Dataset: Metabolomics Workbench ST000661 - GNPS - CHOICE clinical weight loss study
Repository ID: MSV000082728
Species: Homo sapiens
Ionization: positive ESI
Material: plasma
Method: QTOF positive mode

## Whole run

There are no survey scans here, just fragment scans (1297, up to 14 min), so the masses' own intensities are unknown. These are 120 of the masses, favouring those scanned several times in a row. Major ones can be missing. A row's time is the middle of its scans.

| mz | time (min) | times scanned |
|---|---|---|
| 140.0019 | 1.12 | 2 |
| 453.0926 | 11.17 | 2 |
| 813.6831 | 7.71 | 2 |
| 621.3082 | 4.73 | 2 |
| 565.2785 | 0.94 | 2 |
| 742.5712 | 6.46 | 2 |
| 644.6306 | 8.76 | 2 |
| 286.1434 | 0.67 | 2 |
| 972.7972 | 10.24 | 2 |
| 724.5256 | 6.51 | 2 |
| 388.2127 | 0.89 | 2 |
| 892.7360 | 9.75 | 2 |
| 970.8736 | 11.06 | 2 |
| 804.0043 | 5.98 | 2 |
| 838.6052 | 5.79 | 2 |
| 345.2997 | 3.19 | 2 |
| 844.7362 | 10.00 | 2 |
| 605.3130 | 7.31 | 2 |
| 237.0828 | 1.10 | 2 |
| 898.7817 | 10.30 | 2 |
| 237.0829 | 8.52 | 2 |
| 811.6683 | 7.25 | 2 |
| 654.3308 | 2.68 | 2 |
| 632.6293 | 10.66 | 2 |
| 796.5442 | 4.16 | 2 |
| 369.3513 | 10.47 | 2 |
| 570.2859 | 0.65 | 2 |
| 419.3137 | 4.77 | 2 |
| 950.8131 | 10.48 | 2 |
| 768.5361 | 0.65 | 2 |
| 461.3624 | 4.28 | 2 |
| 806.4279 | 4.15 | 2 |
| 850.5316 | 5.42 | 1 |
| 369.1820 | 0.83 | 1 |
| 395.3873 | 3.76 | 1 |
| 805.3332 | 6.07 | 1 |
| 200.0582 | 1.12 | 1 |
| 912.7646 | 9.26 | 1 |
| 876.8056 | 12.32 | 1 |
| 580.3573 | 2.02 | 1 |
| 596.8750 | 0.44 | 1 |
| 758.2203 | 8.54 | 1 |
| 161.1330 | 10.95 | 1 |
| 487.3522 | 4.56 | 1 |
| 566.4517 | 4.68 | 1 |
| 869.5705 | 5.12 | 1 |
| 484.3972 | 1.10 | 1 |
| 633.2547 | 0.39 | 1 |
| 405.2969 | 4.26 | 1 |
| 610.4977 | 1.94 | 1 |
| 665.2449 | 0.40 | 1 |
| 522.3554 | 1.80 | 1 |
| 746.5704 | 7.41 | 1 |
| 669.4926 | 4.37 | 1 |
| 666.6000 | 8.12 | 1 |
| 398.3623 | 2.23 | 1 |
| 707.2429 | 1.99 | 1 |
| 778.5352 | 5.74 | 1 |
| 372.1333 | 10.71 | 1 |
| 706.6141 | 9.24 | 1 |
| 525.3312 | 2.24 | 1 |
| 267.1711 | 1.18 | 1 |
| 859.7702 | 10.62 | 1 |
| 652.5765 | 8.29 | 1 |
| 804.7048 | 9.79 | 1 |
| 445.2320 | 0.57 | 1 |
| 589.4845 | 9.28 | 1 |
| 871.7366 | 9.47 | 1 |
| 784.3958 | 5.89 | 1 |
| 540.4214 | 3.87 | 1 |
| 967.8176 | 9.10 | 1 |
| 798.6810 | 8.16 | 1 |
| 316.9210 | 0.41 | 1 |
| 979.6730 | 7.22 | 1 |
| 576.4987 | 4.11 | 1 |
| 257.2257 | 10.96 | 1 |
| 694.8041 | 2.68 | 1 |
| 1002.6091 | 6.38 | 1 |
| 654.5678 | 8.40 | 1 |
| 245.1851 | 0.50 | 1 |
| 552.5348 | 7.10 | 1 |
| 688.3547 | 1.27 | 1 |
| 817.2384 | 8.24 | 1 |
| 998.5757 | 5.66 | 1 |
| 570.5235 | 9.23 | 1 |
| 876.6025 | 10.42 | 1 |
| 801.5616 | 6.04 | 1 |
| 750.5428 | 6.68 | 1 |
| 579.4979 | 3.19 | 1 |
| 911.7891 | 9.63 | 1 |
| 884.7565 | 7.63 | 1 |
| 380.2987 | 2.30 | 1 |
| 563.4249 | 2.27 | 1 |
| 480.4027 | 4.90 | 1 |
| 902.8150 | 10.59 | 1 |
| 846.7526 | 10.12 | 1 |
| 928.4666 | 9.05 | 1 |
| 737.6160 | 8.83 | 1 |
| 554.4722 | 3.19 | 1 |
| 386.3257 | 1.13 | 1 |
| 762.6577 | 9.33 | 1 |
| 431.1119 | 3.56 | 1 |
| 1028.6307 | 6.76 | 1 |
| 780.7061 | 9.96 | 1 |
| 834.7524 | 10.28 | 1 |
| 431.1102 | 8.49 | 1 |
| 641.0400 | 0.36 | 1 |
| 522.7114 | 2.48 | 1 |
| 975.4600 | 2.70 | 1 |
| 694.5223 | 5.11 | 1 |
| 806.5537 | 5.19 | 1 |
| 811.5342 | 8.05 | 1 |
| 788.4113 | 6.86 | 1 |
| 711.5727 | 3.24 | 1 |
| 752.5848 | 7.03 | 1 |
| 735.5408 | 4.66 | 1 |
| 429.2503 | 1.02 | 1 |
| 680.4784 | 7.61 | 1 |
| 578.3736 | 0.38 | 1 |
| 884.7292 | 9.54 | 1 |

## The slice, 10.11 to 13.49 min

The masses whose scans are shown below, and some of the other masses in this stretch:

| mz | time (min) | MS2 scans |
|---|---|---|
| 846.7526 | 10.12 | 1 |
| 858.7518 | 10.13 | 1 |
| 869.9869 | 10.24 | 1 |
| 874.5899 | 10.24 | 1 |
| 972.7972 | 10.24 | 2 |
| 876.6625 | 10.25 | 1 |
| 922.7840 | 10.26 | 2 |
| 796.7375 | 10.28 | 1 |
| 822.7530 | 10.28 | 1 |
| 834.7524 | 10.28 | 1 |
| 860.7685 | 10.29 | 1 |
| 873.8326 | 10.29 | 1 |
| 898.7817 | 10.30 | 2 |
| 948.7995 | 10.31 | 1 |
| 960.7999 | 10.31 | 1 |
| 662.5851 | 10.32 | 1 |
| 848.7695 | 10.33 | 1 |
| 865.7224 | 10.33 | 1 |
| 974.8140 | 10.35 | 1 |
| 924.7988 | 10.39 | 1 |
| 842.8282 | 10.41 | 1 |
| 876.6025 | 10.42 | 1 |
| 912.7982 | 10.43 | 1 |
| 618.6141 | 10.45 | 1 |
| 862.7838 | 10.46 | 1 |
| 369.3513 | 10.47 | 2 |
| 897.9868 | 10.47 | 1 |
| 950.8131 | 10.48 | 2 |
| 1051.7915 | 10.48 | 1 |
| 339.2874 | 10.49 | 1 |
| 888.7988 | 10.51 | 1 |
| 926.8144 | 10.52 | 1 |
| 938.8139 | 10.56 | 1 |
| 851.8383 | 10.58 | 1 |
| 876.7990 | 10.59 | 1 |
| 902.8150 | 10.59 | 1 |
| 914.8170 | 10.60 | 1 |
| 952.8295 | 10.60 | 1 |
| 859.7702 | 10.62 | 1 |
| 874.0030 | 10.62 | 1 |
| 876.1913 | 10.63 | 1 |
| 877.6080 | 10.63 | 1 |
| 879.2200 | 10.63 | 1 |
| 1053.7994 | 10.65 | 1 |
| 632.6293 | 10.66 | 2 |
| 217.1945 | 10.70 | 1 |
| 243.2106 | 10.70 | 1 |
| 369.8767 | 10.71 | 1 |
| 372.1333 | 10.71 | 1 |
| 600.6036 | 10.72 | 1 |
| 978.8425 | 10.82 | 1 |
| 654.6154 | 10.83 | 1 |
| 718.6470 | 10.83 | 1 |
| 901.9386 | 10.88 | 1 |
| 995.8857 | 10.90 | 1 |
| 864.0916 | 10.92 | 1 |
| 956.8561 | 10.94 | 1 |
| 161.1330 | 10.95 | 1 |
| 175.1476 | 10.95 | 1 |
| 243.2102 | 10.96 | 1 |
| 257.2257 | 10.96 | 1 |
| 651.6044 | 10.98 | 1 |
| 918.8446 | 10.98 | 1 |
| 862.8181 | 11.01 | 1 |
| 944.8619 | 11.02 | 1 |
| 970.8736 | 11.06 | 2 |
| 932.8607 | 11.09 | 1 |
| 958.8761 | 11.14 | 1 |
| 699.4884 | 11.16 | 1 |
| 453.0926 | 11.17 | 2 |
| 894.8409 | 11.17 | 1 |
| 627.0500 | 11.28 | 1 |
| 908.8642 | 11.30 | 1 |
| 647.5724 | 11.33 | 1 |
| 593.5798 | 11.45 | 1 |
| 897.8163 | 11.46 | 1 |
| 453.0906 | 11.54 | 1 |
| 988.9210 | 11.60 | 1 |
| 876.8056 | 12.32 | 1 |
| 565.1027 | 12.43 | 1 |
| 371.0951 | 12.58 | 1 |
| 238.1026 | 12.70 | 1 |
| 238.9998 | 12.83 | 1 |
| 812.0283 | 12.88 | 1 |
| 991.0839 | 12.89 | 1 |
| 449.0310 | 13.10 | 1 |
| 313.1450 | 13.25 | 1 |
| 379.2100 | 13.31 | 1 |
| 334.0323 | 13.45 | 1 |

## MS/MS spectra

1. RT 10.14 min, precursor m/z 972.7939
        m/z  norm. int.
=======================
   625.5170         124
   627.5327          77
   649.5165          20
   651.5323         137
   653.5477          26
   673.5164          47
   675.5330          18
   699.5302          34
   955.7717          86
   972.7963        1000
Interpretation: Lipid: TG 60:10 (C63H102O6, [M+NH4]+).
Fragment ions:
625.5170 C41H69O4+
627.5327 C41H71O4+
651.5323 C43H71O4+
675.5330 C45H71O4+
955.7717 C63H103O6+ (NH3 lost)
972.7963 C63H106NO6+ precursor

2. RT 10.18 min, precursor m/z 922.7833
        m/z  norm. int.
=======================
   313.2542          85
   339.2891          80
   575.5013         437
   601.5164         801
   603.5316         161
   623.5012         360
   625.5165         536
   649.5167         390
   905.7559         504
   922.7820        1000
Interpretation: Lipid: TG 56:7 (C59H100O6, [M+NH4]+).
Fragment ions:
313.2542 C22H33O+
339.2891 C21H39O3+
575.5013 C37H67O4+
623.5012 C41H67O4+
649.5167 C43H69O4+
905.7559 C59H101O6+ (NH3 lost)
922.7820 C59H104NO6+ precursor

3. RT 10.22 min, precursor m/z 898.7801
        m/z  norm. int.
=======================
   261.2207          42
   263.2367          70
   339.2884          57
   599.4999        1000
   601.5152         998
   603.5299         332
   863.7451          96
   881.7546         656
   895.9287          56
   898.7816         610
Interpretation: [M+NH4]+ of TG 54:5, C57H100O6 (rule-based lipid annotation).
Fragment ions:
261.2207 C18H29O+
263.2367 C18H31O+
339.2884 C21H39O3+
898.7816 C57H104NO6+ precursor

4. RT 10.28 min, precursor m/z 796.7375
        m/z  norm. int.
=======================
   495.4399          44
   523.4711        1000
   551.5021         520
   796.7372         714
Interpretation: [M+NH4]+ of TG 46:0, C49H94O6 (rule-based lipid annotation).
Fragment ions:
495.4399 C31H59O4+
523.4711 C33H63O4+
551.5021 C35H67O4+
796.7372 C49H98NO6+ precursor

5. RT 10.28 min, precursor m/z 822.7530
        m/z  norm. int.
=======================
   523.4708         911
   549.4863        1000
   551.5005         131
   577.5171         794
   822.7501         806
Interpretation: Level 3: TG 48:1 | C51H96O6 | [M+NH4]+.
Fragment ions:
523.4708 C33H63O4+
549.4863 C35H65O4+
577.5171 C37H69O4+
822.7501 C51H100NO6+ precursor

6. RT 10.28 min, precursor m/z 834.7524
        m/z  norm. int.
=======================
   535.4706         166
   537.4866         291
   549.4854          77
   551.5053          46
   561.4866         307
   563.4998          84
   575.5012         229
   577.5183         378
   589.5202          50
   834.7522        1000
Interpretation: [M+NH4]+ of TG 49:2, C52H96O6 (rule-based lipid annotation). Sum composition; the individual chains are not resolved.
Fragment ions:
535.4706 C34H63O4+
537.4866 C34H65O4+
551.5053 C35H67O4+
561.4866 C36H65O4+
575.5012 C37H67O4+
577.5183 C37H69O4+
589.5202 C38H69O4+
834.7522 C52H100NO6+ precursor

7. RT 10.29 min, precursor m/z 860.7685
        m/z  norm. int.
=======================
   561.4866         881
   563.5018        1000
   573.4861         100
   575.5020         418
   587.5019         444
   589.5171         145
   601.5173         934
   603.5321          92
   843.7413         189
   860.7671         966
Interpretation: Lipid: TG 51:3 (C54H98O6, [M+NH4]+).
Fragment ions:
561.4866 C36H65O4+
563.5018 C36H67O4+
573.4861 C37H65O4+
575.5020 C37H67O4+
587.5019 C38H67O4+
589.5171 C38H69O4+
601.5173 C39H69O4+
843.7413 C54H99O6+ (NH3 lost)
860.7671 C54H102NO6+ precursor

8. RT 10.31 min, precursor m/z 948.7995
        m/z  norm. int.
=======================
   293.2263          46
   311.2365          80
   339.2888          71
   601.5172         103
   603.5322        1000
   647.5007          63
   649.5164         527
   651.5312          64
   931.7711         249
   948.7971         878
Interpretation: [M+NH4]+ of TG 58:8, C61H102O6 (rule-based lipid annotation).
Fragment ions:
293.2263 C22H29+
311.2365 C22H31O+
339.2888 C21H39O3+
601.5172 C39H69O4+
948.7971 C61H106NO6+ precursor

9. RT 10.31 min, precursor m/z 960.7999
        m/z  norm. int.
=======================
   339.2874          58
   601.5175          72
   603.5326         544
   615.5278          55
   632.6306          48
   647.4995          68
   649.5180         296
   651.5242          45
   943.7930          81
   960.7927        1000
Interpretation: triacylglycerol; TG 59:9; C62H102O6; [M+NH4]+.
Fragment ions:
601.5175 C39H69O4+
603.5326 C39H71O4+
649.5180 C43H69O4+
960.7927 C62H106NO6+ precursor

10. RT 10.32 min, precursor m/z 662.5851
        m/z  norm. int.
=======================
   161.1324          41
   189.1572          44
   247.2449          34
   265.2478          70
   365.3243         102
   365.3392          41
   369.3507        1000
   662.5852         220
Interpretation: Fragments are those of a cholesteryl ester. Mass fits CE 18:4, C45H72O2, as [M+NH4]+.
Fragment ions:
161.1324 C12H17+
369.3507 C27H45+
662.5852 C45H76NO2+ precursor

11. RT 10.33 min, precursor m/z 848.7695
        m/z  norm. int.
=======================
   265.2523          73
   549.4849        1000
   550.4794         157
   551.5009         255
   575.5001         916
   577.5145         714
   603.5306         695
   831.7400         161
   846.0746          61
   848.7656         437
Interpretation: [M+NH4]+ of TG 50:2, C53H98O6 (rule-based lipid annotation).
Fragment ions:
265.2523 C18H33O+
848.7656 C53H102NO6+ precursor

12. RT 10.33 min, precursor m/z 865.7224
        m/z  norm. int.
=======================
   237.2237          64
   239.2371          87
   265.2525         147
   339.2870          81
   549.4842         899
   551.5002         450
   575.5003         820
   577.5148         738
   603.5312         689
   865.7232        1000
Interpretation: Appears at about the same time as scan 7, and the two masses fit one molecule, C54H98O6, as [M+NH4]+ there and [M+Na]+ here. The ion is then C54H98NaO6+.
Fragment ions:
239.2371 C16H31O+
339.2870 C19H40NaO3+
549.4842 C33H66NaO4+
551.5002 C33H68NaO4+
575.5003 C35H68NaO4+
577.5148 C35H70NaO4+
603.5312 C37H72NaO4+
865.7232 C54H98NaO6+ precursor

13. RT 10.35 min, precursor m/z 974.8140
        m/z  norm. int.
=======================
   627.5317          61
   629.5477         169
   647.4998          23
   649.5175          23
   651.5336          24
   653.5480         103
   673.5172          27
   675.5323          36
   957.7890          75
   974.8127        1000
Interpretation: Level 3: TG 60:9 | C63H104O6 | [M+NH4]+.
Fragment ions:
649.5175 C43H69O4+
651.5336 C43H71O4+
653.5480 C43H73O4+
673.5172 C45H69O4+
675.5323 C45H71O4+
957.7890 C63H105O6+ (NH3 lost)
974.8127 C63H108NO6+ precursor

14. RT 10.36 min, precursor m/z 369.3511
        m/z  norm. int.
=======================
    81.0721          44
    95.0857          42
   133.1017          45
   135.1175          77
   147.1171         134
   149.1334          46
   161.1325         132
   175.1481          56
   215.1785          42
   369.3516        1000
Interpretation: Ion formula C27H45+; adduct and structure open. (p = 1.00). Likely class: Steroids and steroid derivatives.
Fragment ions:
95.0857 C7H11+
133.1017 C10H13+
135.1175 C10H15+
147.1171 C11H15+
149.1334 C11H17+
161.1325 C12H17+
175.1481 C13H19+ (C14H26 lost)
369.3516 C27H45+ precursor

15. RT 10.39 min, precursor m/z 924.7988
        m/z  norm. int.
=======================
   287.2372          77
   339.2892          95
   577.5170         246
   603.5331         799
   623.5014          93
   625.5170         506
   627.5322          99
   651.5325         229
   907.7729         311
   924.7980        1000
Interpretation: [M+NH4]+ of TG 56:6, C59H102O6 (rule-based lipid annotation).
Fragment ions:
287.2372 C20H31O+
339.2892 C21H39O3+
577.5170 C37H69O4+
603.5331 C39H71O4+
623.5014 C41H67O4+
625.5170 C41H69O4+
651.5325 C43H71O4+
907.7729 C59H103O6+ (NH3 lost)
924.7980 C59H106NO6+ precursor

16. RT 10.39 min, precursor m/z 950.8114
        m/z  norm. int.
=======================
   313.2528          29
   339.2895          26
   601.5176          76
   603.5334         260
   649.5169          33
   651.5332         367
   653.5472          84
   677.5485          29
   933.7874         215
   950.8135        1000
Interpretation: Level 3: TG 58:7 | C61H104O6 | [M+NH4]+.
Fragment ions:
313.2528 C22H33O+
339.2895 C21H39O3+
601.5176 C39H69O4+
603.5334 C39H71O4+
649.5169 C43H69O4+
651.5332 C43H71O4+
677.5485 C45H73O4+
933.7874 C61H105O6+ (NH3 lost)
950.8135 C61H108NO6+ precursor

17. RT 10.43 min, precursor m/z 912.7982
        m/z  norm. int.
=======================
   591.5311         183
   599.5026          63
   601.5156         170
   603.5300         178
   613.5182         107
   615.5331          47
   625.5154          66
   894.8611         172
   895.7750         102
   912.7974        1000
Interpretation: [M+NH4]+ of TG 55:5, C58H102O6 (rule-based lipid annotation).
Fragment ions:
599.5026 C39H67O4+
613.5182 C40H69O4+
615.5331 C40H71O4+
895.7750 C58H103O6+ (NH3 lost)
912.7974 C58H106NO6+ precursor

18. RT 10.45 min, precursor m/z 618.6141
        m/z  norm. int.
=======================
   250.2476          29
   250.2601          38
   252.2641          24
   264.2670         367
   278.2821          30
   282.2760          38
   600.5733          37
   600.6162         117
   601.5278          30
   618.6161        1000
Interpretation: Fragments are those of a ceramide. Mass fits Cer 18:1;O2/23:0, C41H81NO3, as [M+H-H2O]+.

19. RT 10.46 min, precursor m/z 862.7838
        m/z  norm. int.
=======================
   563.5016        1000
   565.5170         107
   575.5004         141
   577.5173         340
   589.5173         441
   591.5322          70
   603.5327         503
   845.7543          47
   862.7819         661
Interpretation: Level 3: TG 51:2 | C54H100O6 | [M+NH4]+.
Fragment ions:
563.5016 C36H67O4+
565.5170 C36H69O4+
577.5173 C37H69O4+
589.5173 C38H69O4+
603.5327 C39H71O4+
862.7819 C54H104NO6+ precursor

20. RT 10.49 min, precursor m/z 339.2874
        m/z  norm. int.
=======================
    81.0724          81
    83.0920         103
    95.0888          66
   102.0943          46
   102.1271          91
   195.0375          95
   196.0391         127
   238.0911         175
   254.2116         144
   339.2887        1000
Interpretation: Best ion formula, uncertain: C21H39O3+. A better scan would help confirm this.

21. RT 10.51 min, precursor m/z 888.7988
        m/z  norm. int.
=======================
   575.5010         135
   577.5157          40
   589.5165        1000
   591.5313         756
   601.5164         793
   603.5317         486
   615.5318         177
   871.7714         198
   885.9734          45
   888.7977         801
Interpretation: Level 3: TG 53:3 | C56H102O6 | [M+NH4]+.

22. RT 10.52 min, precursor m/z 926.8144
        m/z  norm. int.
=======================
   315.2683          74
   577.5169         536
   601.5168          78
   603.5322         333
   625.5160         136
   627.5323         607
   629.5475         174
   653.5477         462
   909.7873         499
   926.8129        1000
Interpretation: Level 3: TG 56:5 | C59H104O6 | [M+NH4]+. Sum composition; the individual chains are not resolved.
Fragment ions:
315.2683 C22H35O+
577.5169 C37H69O4+
601.5168 C39H69O4+
627.5323 C41H71O4+
909.7873 C59H105O6+ (NH3 lost)
926.8129 C59H108NO6+ precursor

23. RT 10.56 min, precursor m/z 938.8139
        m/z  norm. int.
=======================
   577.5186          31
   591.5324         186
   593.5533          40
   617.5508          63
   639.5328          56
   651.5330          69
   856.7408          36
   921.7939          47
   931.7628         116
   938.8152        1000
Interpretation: triacylglycerol; TG 57:6; C60H104O6; [M+NH4]+.
Fragment ions:
577.5186 C37H69O4+
591.5324 C38H71O4+
593.5533 C38H73O4+
617.5508 C40H73O4+
639.5328 C42H71O4+
651.5330 C43H71O4+
856.7408 C54H98NO6+ (C6H10 lost)
921.7939 C60H105O6+ (NH3 lost)
938.8152 C60H108NO6+ precursor

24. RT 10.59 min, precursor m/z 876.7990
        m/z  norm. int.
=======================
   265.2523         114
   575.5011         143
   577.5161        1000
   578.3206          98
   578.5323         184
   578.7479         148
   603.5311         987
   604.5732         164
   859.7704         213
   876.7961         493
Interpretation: [M+NH4]+ of TG 52:2, C55H102O6 (rule-based lipid annotation).
Fragment ions:
265.2523 C18H33O+
876.7961 C55H106NO6+ precursor

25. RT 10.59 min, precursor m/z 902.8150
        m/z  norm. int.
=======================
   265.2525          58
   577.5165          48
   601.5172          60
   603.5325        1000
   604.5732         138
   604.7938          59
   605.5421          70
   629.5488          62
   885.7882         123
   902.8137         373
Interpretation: Level 3: TG 54:3 | C57H104O6 | [M+NH4]+.
Fragment ions:
265.2525 C18H33O+
601.5172 C39H69O4+
603.5325 C39H71O4+
629.5488 C41H73O4+
885.7882 C57H105O6+ (NH3 lost)
902.8137 C57H108NO6+ precursor

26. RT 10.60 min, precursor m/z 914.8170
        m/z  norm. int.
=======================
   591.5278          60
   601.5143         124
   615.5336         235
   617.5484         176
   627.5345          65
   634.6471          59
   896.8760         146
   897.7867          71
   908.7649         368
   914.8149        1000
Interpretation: Level 3: TG 55:4 | C58H104O6 | [M+NH4]+.
Fragment ions:
615.5336 C40H71O4+
617.5484 C40H73O4+
627.5345 C41H71O4+
914.8149 C58H108NO6+ precursor

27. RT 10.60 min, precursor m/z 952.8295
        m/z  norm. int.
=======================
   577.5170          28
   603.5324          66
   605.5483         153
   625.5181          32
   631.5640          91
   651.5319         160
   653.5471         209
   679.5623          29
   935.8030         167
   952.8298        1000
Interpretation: [M+NH4]+ of TG 58:6, C61H106O6 (rule-based lipid annotation).
Fragment ions:
577.5170 C37H69O4+
603.5324 C39H71O4+
605.5483 C39H73O4+
625.5181 C41H69O4+
631.5640 C41H75O4+
935.8030 C61H107O6+ (NH3 lost)
952.8298 C61H110NO6+ precursor

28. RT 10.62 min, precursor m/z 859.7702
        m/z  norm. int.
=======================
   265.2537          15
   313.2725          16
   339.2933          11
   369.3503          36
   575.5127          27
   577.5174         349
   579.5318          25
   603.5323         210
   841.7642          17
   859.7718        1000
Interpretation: Comes out with scan 24, and the two masses fit one molecule, C55H102O6, as [M+NH4]+ there and [M+H]+ here. That would make the ion C55H103O6+.
Fragment ions:
265.2537 C18H33O+
369.3503 C27H45+
577.5174 C37H69O4+
603.5323 C39H71O4+
841.7642 C55H101O5+ (H2O lost)
859.7718 C55H103O6+ precursor

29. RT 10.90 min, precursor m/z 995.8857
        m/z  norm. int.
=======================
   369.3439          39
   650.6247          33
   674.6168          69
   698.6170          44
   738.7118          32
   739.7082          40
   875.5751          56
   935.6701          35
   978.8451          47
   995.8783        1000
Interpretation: Best ion formula, uncertain: C64H116NO6+. The selected precursor is its M+1 isotope peak.

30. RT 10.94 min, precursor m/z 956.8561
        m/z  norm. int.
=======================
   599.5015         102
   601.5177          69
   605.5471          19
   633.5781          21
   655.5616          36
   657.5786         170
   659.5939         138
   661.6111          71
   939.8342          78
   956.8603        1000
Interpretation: Ion formula C61H114NO6+; adduct and structure open. A better scan would help confirm this.

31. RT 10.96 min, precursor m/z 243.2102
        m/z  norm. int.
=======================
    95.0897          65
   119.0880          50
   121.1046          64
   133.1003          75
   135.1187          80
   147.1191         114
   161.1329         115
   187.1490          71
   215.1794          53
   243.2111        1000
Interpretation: Best ion formula, uncertain: C18H27+. Possibly formed in the source.

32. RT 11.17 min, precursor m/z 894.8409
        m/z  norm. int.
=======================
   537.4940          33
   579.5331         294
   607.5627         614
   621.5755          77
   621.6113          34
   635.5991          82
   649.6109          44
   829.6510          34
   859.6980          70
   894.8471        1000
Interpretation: Ion formula C56H112NO6+; adduct and structure open. A better scan would help confirm this.

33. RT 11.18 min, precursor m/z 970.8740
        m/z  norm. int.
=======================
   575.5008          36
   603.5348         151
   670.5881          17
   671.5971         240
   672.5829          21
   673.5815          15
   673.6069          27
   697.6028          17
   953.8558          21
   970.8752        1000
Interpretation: Best ion formula, uncertain: C62H114NO6+.

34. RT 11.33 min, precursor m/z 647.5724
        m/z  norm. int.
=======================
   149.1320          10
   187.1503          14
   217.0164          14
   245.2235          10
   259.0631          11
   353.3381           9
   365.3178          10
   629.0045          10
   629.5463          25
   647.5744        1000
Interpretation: Fragments with one fitting formula: 149.1320 C11H17+. No formula scored well. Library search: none.

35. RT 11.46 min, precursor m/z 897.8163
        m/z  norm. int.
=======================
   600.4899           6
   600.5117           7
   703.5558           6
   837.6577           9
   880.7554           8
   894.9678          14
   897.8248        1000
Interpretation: Best ion formula, uncertain: C57H110NaO5+. This ion alone may not settle the call.

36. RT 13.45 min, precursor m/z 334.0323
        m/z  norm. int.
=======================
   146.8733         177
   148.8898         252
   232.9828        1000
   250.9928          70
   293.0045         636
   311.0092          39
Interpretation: Likely inorganic or metal-containing ion. (p = 0.80)

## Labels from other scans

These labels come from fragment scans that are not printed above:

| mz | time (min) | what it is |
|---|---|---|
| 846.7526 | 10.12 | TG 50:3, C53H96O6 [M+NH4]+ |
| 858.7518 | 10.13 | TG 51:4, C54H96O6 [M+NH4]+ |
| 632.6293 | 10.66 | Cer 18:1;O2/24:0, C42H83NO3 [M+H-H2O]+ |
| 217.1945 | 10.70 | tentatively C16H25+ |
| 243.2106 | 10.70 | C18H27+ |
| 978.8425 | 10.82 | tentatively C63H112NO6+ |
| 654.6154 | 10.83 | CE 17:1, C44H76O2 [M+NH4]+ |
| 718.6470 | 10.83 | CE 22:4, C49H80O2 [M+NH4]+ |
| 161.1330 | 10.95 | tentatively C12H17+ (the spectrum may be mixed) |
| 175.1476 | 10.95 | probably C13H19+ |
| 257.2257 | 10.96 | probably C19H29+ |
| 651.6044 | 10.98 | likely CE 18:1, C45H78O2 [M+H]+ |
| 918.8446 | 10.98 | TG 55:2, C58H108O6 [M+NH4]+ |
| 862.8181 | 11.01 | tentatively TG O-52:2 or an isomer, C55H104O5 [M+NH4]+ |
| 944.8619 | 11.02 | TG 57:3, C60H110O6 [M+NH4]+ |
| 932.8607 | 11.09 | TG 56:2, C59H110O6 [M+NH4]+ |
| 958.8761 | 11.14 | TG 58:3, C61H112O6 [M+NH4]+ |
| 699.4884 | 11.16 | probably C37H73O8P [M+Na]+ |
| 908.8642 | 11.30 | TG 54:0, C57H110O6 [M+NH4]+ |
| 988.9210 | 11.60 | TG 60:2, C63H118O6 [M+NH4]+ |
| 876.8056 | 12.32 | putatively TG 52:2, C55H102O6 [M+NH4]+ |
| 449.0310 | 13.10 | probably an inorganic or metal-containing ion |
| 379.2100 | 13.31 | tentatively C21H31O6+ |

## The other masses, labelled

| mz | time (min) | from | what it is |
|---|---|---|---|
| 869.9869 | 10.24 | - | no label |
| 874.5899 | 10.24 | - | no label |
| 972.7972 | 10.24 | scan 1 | TG 60:10, C63H102O6 [M+NH4]+ |
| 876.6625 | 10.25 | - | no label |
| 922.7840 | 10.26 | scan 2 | TG 56:7, C59H100O6 [M+NH4]+ |
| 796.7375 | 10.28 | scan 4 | TG 46:0, C49H94O6 [M+NH4]+ |
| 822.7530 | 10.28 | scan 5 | TG 48:1, C51H96O6 [M+NH4]+ |
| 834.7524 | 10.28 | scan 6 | TG 49:2, C52H96O6 [M+NH4]+ |
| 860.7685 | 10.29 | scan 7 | TG 51:3, C54H98O6 [M+NH4]+ |
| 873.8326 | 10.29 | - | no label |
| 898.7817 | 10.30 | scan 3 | TG 54:5, C57H100O6 [M+NH4]+ |
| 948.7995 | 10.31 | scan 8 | TG 58:8, C61H102O6 [M+NH4]+ |
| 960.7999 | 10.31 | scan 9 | TG 59:9, C62H102O6 [M+NH4]+ |
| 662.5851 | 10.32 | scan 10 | CE 18:4, C45H72O2 [M+NH4]+ |
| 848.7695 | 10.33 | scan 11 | TG 50:2, C53H98O6 [M+NH4]+ |
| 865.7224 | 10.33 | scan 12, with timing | probably [M+Na]+ of the molecule that gives 860.7685 (TG 51:3) |
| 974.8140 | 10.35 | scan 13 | TG 60:9, C63H104O6 [M+NH4]+ |
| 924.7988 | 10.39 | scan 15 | TG 56:6, C59H102O6 [M+NH4]+ |
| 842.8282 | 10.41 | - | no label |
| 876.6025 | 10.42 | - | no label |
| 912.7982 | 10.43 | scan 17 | TG 55:5, C58H102O6 [M+NH4]+ |
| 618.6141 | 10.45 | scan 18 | Cer 18:1;O2/23:0, C41H81NO3 [M+H-H2O]+ |
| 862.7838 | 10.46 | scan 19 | TG 51:2, C54H100O6 [M+NH4]+ |
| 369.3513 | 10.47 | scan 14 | C27H45+ |
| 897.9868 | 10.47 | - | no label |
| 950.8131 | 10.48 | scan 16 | TG 58:7, C61H104O6 [M+NH4]+ |
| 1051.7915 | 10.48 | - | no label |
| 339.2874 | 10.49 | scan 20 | tentatively C21H39O3+ |
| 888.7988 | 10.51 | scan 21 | TG 53:3, C56H102O6 [M+NH4]+ |
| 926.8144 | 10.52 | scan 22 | TG 56:5, C59H104O6 [M+NH4]+ |
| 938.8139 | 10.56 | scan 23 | TG 57:6, C60H104O6 [M+NH4]+ |
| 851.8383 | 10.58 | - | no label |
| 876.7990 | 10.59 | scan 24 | TG 52:2, C55H102O6 [M+NH4]+ |
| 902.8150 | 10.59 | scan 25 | TG 54:3, C57H104O6 [M+NH4]+ |
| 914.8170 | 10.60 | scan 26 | TG 55:4, C58H104O6 [M+NH4]+ |
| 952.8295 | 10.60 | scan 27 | TG 58:6, C61H106O6 [M+NH4]+ |
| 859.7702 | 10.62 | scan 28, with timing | probably [M+H]+ of the molecule that gives 876.7990 (TG 52:2) |
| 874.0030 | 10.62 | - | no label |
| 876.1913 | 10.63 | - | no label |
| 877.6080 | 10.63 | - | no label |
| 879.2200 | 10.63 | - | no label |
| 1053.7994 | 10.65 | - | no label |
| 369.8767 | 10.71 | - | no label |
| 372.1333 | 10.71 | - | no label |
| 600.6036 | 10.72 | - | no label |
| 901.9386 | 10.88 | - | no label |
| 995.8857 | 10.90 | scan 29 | perhaps an isotope peak of C64H116NO6+ |
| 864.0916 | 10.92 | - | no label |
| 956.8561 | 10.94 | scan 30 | probably C61H114NO6+ |
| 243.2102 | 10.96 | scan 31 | tentatively C18H27+ |
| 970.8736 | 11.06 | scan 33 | perhaps an isotope peak of C62H114NO6+ |
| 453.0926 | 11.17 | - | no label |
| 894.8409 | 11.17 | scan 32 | probably C56H112NO6+ |
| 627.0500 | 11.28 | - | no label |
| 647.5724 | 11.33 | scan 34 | no label |
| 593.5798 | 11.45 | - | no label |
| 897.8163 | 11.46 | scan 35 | tentatively C57H110NaO5+ |
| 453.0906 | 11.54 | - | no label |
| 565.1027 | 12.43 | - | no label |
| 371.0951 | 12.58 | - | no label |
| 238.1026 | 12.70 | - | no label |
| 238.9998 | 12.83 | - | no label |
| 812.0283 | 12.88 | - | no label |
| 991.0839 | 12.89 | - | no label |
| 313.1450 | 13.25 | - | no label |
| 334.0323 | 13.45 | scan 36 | probably an inorganic or metal-containing ion |

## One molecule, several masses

- At 10.29 min, 2 masses probably come from one molecule, TG 51:3 (C54H98O6): 860.7685 [M+NH4]+ and 865.7224 [M+Na]+.
- At 10.59 min, 2 masses probably come from one molecule, TG 52:2 (C55H102O6): 876.7990 [M+NH4]+ and 859.7702 [M+H]+.